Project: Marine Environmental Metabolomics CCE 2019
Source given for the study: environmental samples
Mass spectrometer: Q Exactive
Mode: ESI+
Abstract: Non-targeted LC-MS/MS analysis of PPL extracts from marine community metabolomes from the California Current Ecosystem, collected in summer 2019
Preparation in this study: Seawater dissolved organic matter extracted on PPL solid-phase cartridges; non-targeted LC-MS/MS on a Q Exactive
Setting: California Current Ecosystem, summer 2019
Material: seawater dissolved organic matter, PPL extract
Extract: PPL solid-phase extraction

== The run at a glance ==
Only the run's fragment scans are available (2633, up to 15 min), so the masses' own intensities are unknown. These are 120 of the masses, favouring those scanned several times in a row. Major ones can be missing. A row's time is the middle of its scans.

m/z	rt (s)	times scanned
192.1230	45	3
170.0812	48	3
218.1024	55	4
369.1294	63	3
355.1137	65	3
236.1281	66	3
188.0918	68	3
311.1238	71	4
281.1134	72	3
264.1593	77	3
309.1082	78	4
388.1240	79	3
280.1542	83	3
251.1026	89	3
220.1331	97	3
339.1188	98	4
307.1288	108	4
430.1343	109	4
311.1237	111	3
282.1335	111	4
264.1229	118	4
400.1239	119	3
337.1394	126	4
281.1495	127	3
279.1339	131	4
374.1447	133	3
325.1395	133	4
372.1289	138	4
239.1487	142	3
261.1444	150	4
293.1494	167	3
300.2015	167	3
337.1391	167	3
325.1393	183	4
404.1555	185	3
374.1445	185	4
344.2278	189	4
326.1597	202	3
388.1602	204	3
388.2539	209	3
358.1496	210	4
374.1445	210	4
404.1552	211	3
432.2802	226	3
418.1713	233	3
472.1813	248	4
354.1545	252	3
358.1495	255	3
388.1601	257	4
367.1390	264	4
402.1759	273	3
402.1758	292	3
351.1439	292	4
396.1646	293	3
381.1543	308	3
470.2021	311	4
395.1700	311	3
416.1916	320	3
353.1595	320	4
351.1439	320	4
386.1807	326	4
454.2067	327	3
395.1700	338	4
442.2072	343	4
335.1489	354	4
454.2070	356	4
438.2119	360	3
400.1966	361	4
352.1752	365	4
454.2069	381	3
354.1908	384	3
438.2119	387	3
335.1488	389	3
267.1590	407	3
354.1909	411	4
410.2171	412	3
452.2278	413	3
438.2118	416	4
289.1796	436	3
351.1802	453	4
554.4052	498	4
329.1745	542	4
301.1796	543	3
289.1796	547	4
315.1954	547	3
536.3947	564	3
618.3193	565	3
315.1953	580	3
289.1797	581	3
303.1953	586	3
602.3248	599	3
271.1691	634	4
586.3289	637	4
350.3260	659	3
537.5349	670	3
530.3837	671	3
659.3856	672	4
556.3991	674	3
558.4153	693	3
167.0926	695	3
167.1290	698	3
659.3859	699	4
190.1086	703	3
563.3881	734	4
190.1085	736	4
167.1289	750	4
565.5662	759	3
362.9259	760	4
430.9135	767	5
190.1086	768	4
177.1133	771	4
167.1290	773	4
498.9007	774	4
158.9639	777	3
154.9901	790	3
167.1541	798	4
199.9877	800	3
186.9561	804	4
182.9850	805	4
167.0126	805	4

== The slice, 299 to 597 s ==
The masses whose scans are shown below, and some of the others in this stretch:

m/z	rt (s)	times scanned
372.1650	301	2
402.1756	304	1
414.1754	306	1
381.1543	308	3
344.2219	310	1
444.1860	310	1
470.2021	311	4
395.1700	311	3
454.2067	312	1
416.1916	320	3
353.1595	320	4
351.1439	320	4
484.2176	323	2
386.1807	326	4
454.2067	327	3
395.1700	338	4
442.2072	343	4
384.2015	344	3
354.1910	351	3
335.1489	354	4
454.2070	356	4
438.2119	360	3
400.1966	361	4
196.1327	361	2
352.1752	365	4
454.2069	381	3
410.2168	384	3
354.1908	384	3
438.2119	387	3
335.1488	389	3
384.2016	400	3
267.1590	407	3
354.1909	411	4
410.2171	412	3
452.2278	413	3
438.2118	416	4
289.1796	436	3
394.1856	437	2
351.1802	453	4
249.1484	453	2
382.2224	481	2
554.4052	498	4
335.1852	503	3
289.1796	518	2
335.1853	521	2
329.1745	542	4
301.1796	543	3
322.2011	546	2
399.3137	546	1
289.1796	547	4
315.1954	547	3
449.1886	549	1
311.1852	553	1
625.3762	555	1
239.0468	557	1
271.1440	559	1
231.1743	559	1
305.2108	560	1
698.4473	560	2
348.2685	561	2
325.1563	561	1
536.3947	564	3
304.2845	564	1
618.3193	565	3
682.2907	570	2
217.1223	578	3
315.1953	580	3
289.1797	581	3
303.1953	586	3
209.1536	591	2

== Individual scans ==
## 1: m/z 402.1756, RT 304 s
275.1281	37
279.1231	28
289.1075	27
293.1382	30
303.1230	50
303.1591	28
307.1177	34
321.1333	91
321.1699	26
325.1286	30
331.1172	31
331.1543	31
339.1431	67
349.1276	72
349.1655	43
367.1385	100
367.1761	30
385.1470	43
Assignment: Ion C18H28NO9+, likely [M+NH4]+ of C18H24O9; structure open.
Fragment ions: 325.1286 C16H21O7+ loss of C2H7NO2 | 321.1333 C17H21O6+ | 307.1177 C16H19O6+ | 303.1230 C17H19O5+ | 289.1075 C16H17O5+ | 279.1231 C15H19O5+ loss of C3H9NO4 | 275.1281 C16H19O4+

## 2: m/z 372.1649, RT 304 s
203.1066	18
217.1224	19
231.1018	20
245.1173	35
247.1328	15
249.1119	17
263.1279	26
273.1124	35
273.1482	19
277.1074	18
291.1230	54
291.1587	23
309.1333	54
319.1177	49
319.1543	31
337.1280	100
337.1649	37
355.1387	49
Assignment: Ion C17H26NO8+, likely [M+NH4]+ of C17H22O8; structure open.
Fragment ions: 355.1387 C17H23O8+ loss of NH3 | 319.1177 C17H19O6+ loss of 2 H2O + NH3 | 309.1333 C16H21O6+ loss of CH5NO2 | 291.1230 C16H19O5+ | 277.1074 C15H17O5+ | 273.1124 C16H17O4+ | 263.1279 C15H19O4+ loss of C2H7NO4 | 247.1328 C15H19O3+ loss of C2H7NO5 | 245.1173 C15H17O3+ | 231.1018 C14H15O3+ | 217.1224 C14H17O2+ loss of C3H9NO6 | 203.1066 C13H15O2+ loss of C4H11NO6

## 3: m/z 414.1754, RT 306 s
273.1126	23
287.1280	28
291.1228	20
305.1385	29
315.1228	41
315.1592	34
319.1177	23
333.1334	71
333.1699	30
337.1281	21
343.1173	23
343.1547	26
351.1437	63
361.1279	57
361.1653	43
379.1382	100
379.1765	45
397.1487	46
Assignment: Ion C19H28NO9+, likely [M+NH4]+ of C19H24O9; structure open.
Fragment ions: 351.1437 C18H23O7+ loss of CH5NO2 | 337.1281 C17H21O7+ loss of C2H7NO2 | 333.1334 C18H21O6+ | 319.1177 C17H19O6+ | 315.1228 C18H19O5+ | 305.1385 C17H21O5+ loss of C2H7NO4 | 291.1228 C16H19O5+ loss of C3H9NO4 | 287.1280 C17H19O4+ | 273.1126 C16H17O4+

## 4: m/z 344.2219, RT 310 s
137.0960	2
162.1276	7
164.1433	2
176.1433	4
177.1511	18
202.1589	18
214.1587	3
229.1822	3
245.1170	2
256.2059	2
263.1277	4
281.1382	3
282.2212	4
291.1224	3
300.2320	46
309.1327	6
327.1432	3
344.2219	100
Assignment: Ion formula C21H30NO3+; adduct and structure open.

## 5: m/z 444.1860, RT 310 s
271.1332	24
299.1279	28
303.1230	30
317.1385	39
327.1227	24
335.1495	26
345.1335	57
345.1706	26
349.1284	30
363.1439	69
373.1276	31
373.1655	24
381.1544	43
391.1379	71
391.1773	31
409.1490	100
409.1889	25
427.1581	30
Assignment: Ion C20H30NO10+, likely [M+NH4]+ of C20H26O10; structure open.
Fragment ions: 381.1544 C19H25O8+ loss of CH5NO2 | 363.1439 C19H23O7+ | 349.1284 C18H21O7+ | 345.1335 C19H21O6+ | 335.1495 C18H23O6+ loss of C2H7NO4 | 327.1227 C19H19O5+ | 317.1385 C18H21O5+ | 303.1230 C17H19O5+ | 299.1279 C18H19O4+ | 271.1332 C17H19O3+

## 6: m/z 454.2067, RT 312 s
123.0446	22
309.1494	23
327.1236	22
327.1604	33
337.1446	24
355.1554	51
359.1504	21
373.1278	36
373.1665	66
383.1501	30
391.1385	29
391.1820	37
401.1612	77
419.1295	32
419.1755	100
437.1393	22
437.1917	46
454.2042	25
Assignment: Ion C22H32NO9+, likely [M+NH4]+ of C22H28O9; structure open. Class: Prenol lipids.
Fragment ions: 454.2042 C22H32NO9+ (precursor) | 401.1612 C22H25O7+ loss of 2 H2O + NH3 | 383.1501 C22H23O6+ | 373.1665 C21H25O6+ | 359.1504 C20H23O6+ | 355.1554 C21H23O5+ | 337.1446 C21H21O4+ | 327.1604 C20H23O4+ | 327.1236 C19H19O5+ | 309.1494 C20H21O3+ | 123.0446 C7H7O2+

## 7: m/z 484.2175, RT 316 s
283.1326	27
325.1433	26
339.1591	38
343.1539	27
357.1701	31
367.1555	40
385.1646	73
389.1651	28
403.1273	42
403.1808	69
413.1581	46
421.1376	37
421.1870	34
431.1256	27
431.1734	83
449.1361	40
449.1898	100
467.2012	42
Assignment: Ion C23H34NO10+, likely [M+NH4]+ of C23H30O10; structure open.

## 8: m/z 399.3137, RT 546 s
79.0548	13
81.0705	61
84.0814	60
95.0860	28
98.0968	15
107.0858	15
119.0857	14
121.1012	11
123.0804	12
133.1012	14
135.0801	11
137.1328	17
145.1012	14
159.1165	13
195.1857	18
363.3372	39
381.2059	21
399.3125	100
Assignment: Precursor loses HCl to 363.3372. Small ions: 137.1328 C10H17+, 123.0804 C8H11O+, 121.1012 C9H13+, 119.0857 C9H11+, 107.0858 C8H11+, 98.0968 C6H12N+, 95.0860 C7H11+, 84.0814 C5H10N+, 81.0705 C6H9+, 79.0548 C6H7+. Possible markers: 84.0814 (lysine or pipecolate immonium).

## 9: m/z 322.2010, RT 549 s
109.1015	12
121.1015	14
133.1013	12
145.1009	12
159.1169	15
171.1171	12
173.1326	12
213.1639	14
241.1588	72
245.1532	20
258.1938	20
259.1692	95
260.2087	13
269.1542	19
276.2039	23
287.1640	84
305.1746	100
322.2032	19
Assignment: Ion C18H28NO4+, likely [M+NH4]+ of C18H24O4; structure open.
Fragment ions: 322.2032 C18H28NO4+ (precursor) | 269.1542 C18H21O2+ loss of 2 H2O + NH3 | 259.1692 C17H23O2+ loss of CH5NO2 | 241.1588 C17H21O+ | 213.1639 C16H21+ loss of C2H7NO4 | 173.1326 C13H17+ loss of C5H11NO4 | 171.1171 C13H15+ loss of C5H13NO4 | 121.1015 C9H13+ | 109.1015 C8H13+
Ranked candidates for C18H24O4 [M+NH4]+: C=C1CCC(C2CC(=O)OC2=O)C(=O)CCC2C1CC2(C)C, p=12% | CC(C)=C1C(=O)OC2CCC3C(=C(C)C)C(=O)OC3CCC12, p=4% | none of these, p=84%

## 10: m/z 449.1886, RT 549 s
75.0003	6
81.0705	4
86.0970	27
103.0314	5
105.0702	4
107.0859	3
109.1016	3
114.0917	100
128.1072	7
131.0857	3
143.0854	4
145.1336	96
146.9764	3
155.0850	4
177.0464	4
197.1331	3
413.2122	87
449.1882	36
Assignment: Precursor loses HCl to 413.2122. Small ions: 145.1336 C7H17N2O+, 128.1072 C7H14NO+, 114.0917 C6H12NO+, 86.0970 C5H12N+. Possible markers: 86.0970 (leucine or isoleucine immonium).

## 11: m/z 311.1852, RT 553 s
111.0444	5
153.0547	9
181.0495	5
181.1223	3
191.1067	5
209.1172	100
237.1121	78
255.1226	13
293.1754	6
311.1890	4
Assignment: Ion C17H27O5+, likely [M+H]+ of C17H26O5; structure open.
Fragment ions: 311.1890 C17H27O5+ (precursor) | 293.1754 C17H25O4+ loss of H2O | 255.1226 C13H19O5+ loss of C4H8 | 237.1121 C13H17O4+ loss of C4H10O | 209.1172 C12H17O3+ loss of C5H10O2 | 191.1067 C12H15O2+ loss of C5H12O3 | 181.0495 C9H9O4+ loss of C8H18O | 153.0547 C8H9O3+ loss of C9H18O2 | 111.0444 C6H7O2+

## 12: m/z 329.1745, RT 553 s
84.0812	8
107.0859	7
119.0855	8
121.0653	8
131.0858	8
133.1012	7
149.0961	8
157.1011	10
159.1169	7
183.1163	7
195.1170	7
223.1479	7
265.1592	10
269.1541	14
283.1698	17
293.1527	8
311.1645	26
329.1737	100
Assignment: Precursor loses H2O to 311.1645, CH2O2 to 283.1698, C2H4O2 to 269.1541, CH2O2 + H2O to 265.1592. Small ions: 149.0961 C10H13O+, 131.0858 C10H11+, 121.0653 C8H9O+, 119.0855 C9H11+, 107.0859 C8H11+, 84.0812 C5H10N+. Possible markers: 84.0812 (lysine or pipecolate immonium).

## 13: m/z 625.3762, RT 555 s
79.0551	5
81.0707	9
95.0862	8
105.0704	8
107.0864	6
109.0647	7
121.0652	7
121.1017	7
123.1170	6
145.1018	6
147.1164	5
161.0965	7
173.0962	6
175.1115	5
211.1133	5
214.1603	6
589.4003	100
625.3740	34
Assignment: Precursor loses HCl to 589.4003. Small ions: 123.1170 C9H15+, 121.1017 C9H13+, 121.0652 C8H9O+, 109.0647 C7H9O+, 107.0864 C8H11+, 105.0704 C8H9+, 95.0862 C7H11+.

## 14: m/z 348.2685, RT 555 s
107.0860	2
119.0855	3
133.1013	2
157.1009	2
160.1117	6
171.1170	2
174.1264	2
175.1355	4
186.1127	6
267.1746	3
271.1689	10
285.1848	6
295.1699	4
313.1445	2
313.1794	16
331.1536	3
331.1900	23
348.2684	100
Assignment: Ion formula probably C25H34N+. Another ion of the same compound would help confirm this.

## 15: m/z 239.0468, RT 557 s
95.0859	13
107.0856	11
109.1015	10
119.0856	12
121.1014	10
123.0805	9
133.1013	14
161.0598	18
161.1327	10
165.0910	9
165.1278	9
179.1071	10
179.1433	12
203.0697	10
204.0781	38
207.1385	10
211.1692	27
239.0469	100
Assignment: Precursor loses HCl to 203.0697. Small ions: 123.0805 C8H11O+, 119.0856 C9H11+, 107.0856 C8H11+, 95.0859 C7H11+.

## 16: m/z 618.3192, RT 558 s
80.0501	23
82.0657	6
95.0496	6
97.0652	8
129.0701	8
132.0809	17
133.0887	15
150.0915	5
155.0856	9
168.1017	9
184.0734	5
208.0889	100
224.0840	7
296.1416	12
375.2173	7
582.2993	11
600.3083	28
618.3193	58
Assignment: Precursor loses 2 H2O to 582.2993. Tentative formulas, best first: C33H49NO8P+, score 0.85. The first would be C33H48NO8P as [M+H]+. If C33H49NO8P+: fragment formulas: 600.3083 C33H47NO7P+, 582.2993 C33H45NO6P+, 375.2173 C22H31O5+, 296.1416 C15H23NO3P+, 184.0734 C5H15NO4P+, 168.1017 C9H14NO2+, 155.0856 C12H11+, 150.0915 C9H12NO+, 132.0809 C9H10N+, 129.0701 C10H9+, 97.0652 C6H9O+, 95.0496 C6H7O+, 82.0657 C5H8N+, 80.0501 C5H6N+.

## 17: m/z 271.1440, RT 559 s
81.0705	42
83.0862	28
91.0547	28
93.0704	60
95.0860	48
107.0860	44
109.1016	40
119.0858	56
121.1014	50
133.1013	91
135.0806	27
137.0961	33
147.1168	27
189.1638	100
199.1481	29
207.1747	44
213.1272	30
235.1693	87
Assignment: Ion formula probably C16H19N2O2+. The call may need more than this one scan.
Fragment ions: 213.1272 C15H17O+ loss of CH2N2O | 199.1481 C15H19+ loss of CN2O2 | 147.1168 C11H15+ loss of C5H4N2O2 | 137.0961 C9H13O+ loss of C7H6N2O | 135.0806 C9H11O+ loss of C7H8N2O | 121.1014 C9H13+ loss of C7H6N2O2 | 119.0858 C9H11+ loss of C7H8N2O2 | 109.1016 C8H13+ loss of C8H6N2O2 | 107.0860 C8H11+ loss of C8H8N2O2 | 95.0860 C7H11+ loss of C9H8N2O2 | 93.0704 C7H9+ loss of C9H10N2O2 | 91.0547 C7H7+ loss of C9H12N2O2 | 83.0862 C6H11+ loss of C10H8N2O2 | 81.0705 C6H9+ loss of C10H10N2O2

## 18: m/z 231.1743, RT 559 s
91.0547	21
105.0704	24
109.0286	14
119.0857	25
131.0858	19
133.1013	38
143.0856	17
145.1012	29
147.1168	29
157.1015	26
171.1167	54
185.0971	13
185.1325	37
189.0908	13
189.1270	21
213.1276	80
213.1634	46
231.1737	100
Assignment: Ion formula C16H23O+; adduct and structure open.
Fragment ions: 231.1737 C16H23O+ (precursor) | 189.1270 C13H17O+ loss of C3H6 | 185.1325 C14H17+ loss of C2H6O | 171.1167 C13H15+ loss of C3H8O | 147.1168 C11H15+ loss of C5H8O | 143.0856 C11H11+ loss of C5H12O | 131.0858 C10H11+ loss of C6H12O | 119.0857 C9H11+ loss of C7H12O | 105.0704 C8H9+ loss of C8H14O | 91.0547 C7H7+ loss of C9H16O

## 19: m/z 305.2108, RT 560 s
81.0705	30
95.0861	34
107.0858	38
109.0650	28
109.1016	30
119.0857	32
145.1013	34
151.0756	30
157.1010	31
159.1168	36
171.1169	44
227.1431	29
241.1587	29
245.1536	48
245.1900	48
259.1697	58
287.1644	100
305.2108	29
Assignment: Ion formula C19H29O3+; adduct and structure open.
Fragment ions: 305.2108 C19H29O3+ (precursor) | 259.1697 C17H23O2+ loss of C2H6O | 245.1900 C17H25O+ loss of C2H4O2 | 245.1536 C16H21O2+ loss of C3H8O | 241.1587 C17H21O+ | 227.1431 C16H19O+ | 171.1169 C13H15+ loss of C6H14O3 | 151.0756 C9H11O2+ loss of C10H18O | 119.0857 C9H11+ loss of C10H18O3 | 109.1016 C8H13+ loss of C11H16O3 | 109.0650 C7H9O+ loss of C12H20O2 | 107.0858 C8H11+ loss of C11H18O3 | 95.0861 C7H11+ | 81.0705 C6H9+

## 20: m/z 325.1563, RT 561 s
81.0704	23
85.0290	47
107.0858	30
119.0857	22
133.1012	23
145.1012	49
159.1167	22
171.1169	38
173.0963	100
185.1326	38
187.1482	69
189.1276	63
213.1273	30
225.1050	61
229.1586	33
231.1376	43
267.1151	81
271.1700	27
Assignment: Small ions: 171.1169 C13H15+, 119.0857 C9H11+, 107.0858 C8H11+, 85.0290 C4H5O2+, 81.0704 C6H9+. Tentative formulas, best first: C18H26ClO3+, score 0.15.

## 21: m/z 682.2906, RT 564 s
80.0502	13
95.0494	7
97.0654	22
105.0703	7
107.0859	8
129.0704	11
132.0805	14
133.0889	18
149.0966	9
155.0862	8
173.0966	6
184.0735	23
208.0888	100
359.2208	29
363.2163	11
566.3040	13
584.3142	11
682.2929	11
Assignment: Small ions: 155.0862 C12H11+, 149.0966 C10H13O+, 129.0704 C10H9+, 107.0859 C8H11+, 105.0703 C8H9+, 97.0654 C6H9O+, 95.0494 C6H7O+, 80.0502 C5H6N+.

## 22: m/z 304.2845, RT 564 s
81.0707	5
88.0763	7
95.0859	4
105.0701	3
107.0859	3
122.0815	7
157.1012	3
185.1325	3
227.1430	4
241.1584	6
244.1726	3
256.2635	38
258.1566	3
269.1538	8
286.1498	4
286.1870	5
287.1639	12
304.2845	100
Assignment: Ion formula probably C17H38NO3+.
Fragment ions: 304.2845 C17H38NO3+ (precursor) | 256.2635 C16H34NO+ loss of CH4O2 | 122.0815 C4H12NO3+ loss of C13H26 | 107.0859 C8H11+ | 105.0701 C8H9+ | 95.0859 C7H11+ | 88.0763 C4H10NO+ | 81.0707 C6H9+

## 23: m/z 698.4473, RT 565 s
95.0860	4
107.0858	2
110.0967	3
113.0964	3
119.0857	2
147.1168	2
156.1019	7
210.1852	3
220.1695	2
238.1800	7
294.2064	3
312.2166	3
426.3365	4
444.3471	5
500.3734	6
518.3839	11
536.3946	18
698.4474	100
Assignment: Ion formula probably C37H64NO11+.
Fragment ions: 698.4474 C37H64NO11+ (precursor) | 536.3946 C31H54NO6+ loss of C6H10O5 | 518.3839 C31H52NO5+ loss of C6H12O6 | 500.3734 C31H50NO4+ loss of C6H14O7 | 444.3471 C28H46NO3+ | 426.3365 C28H44NO2+ | 294.2064 C17H28NO3+ | 238.1800 C14H24NO2+ | 220.1695 C14H22NO+ | 210.1852 C13H24NO+ | 156.1019 C8H14NO2+ | 147.1168 C11H15+ | 119.0857 C9H11+ | 113.0964 C7H13O+ | 110.0967 C7H12N+ | 107.0858 C8H11+ | 95.0860 C7H11+

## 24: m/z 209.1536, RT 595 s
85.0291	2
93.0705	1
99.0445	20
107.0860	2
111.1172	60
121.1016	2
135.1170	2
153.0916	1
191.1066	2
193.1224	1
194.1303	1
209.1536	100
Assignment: Ion formula C13H21O2+; adduct and structure open.
Fragment ions: 209.1536 C13H21O2+ (precursor) | 111.1172 C8H15+ loss of C5H6O2 | 99.0445 C5H7O2+ loss of C8H14

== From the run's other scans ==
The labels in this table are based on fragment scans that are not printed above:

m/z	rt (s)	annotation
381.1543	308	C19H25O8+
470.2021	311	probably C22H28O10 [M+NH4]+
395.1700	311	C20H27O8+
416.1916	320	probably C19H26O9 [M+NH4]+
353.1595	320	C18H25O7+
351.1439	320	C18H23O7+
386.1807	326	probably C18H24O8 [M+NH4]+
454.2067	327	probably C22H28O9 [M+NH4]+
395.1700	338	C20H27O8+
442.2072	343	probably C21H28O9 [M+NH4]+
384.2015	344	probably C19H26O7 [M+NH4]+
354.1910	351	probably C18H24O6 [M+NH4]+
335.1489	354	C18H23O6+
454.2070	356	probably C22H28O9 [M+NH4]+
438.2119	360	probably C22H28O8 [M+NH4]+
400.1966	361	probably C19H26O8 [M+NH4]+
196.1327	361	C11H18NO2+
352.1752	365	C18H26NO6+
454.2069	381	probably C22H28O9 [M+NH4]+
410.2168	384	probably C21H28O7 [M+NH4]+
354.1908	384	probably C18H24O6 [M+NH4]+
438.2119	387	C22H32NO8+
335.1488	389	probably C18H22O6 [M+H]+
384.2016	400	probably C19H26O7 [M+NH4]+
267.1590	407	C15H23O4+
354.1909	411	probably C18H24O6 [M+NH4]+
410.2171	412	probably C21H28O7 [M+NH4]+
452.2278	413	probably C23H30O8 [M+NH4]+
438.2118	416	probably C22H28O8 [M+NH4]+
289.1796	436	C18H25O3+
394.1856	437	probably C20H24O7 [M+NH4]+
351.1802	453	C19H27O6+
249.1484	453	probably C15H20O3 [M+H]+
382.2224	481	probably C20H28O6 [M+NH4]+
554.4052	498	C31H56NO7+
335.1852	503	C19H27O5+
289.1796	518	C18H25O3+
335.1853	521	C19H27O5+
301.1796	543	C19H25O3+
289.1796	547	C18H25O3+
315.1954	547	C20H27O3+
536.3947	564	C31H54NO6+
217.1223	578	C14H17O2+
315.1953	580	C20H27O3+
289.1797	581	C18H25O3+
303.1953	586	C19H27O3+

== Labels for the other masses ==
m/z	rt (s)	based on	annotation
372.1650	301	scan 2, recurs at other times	probably C17H22O8 [M+NH4]+ (perhaps background, or a peak's tail)
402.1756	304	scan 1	probably C18H24O9 [M+NH4]+
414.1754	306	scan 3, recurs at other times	probably C19H24O9 [M+NH4]+ (perhaps background, or a peak's tail)
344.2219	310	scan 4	probably C21H30NO3+
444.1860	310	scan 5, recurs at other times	probably C20H26O10 [M+NH4]+ (perhaps background, or a peak's tail)
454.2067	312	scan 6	probably C22H28O9 [M+NH4]+
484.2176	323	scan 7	probably C23H30O10 [M+NH4]+
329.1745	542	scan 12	not assigned
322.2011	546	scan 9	probably C18H24O4 [M+NH4]+
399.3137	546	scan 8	not assigned
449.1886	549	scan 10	not assigned
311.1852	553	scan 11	probably C17H26O5 [M+H]+
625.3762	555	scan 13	not assigned
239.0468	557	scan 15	not assigned
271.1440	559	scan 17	tentatively C16H19N2O2+
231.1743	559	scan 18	C16H23O+
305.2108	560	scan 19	C19H29O3+
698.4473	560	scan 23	tentatively C37H64NO11+
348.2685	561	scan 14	tentatively C25H34N+
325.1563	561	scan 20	not assigned
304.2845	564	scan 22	tentatively C17H38NO3+
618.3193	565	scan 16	not assigned
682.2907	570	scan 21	not assigned
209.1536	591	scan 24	C13H21O2+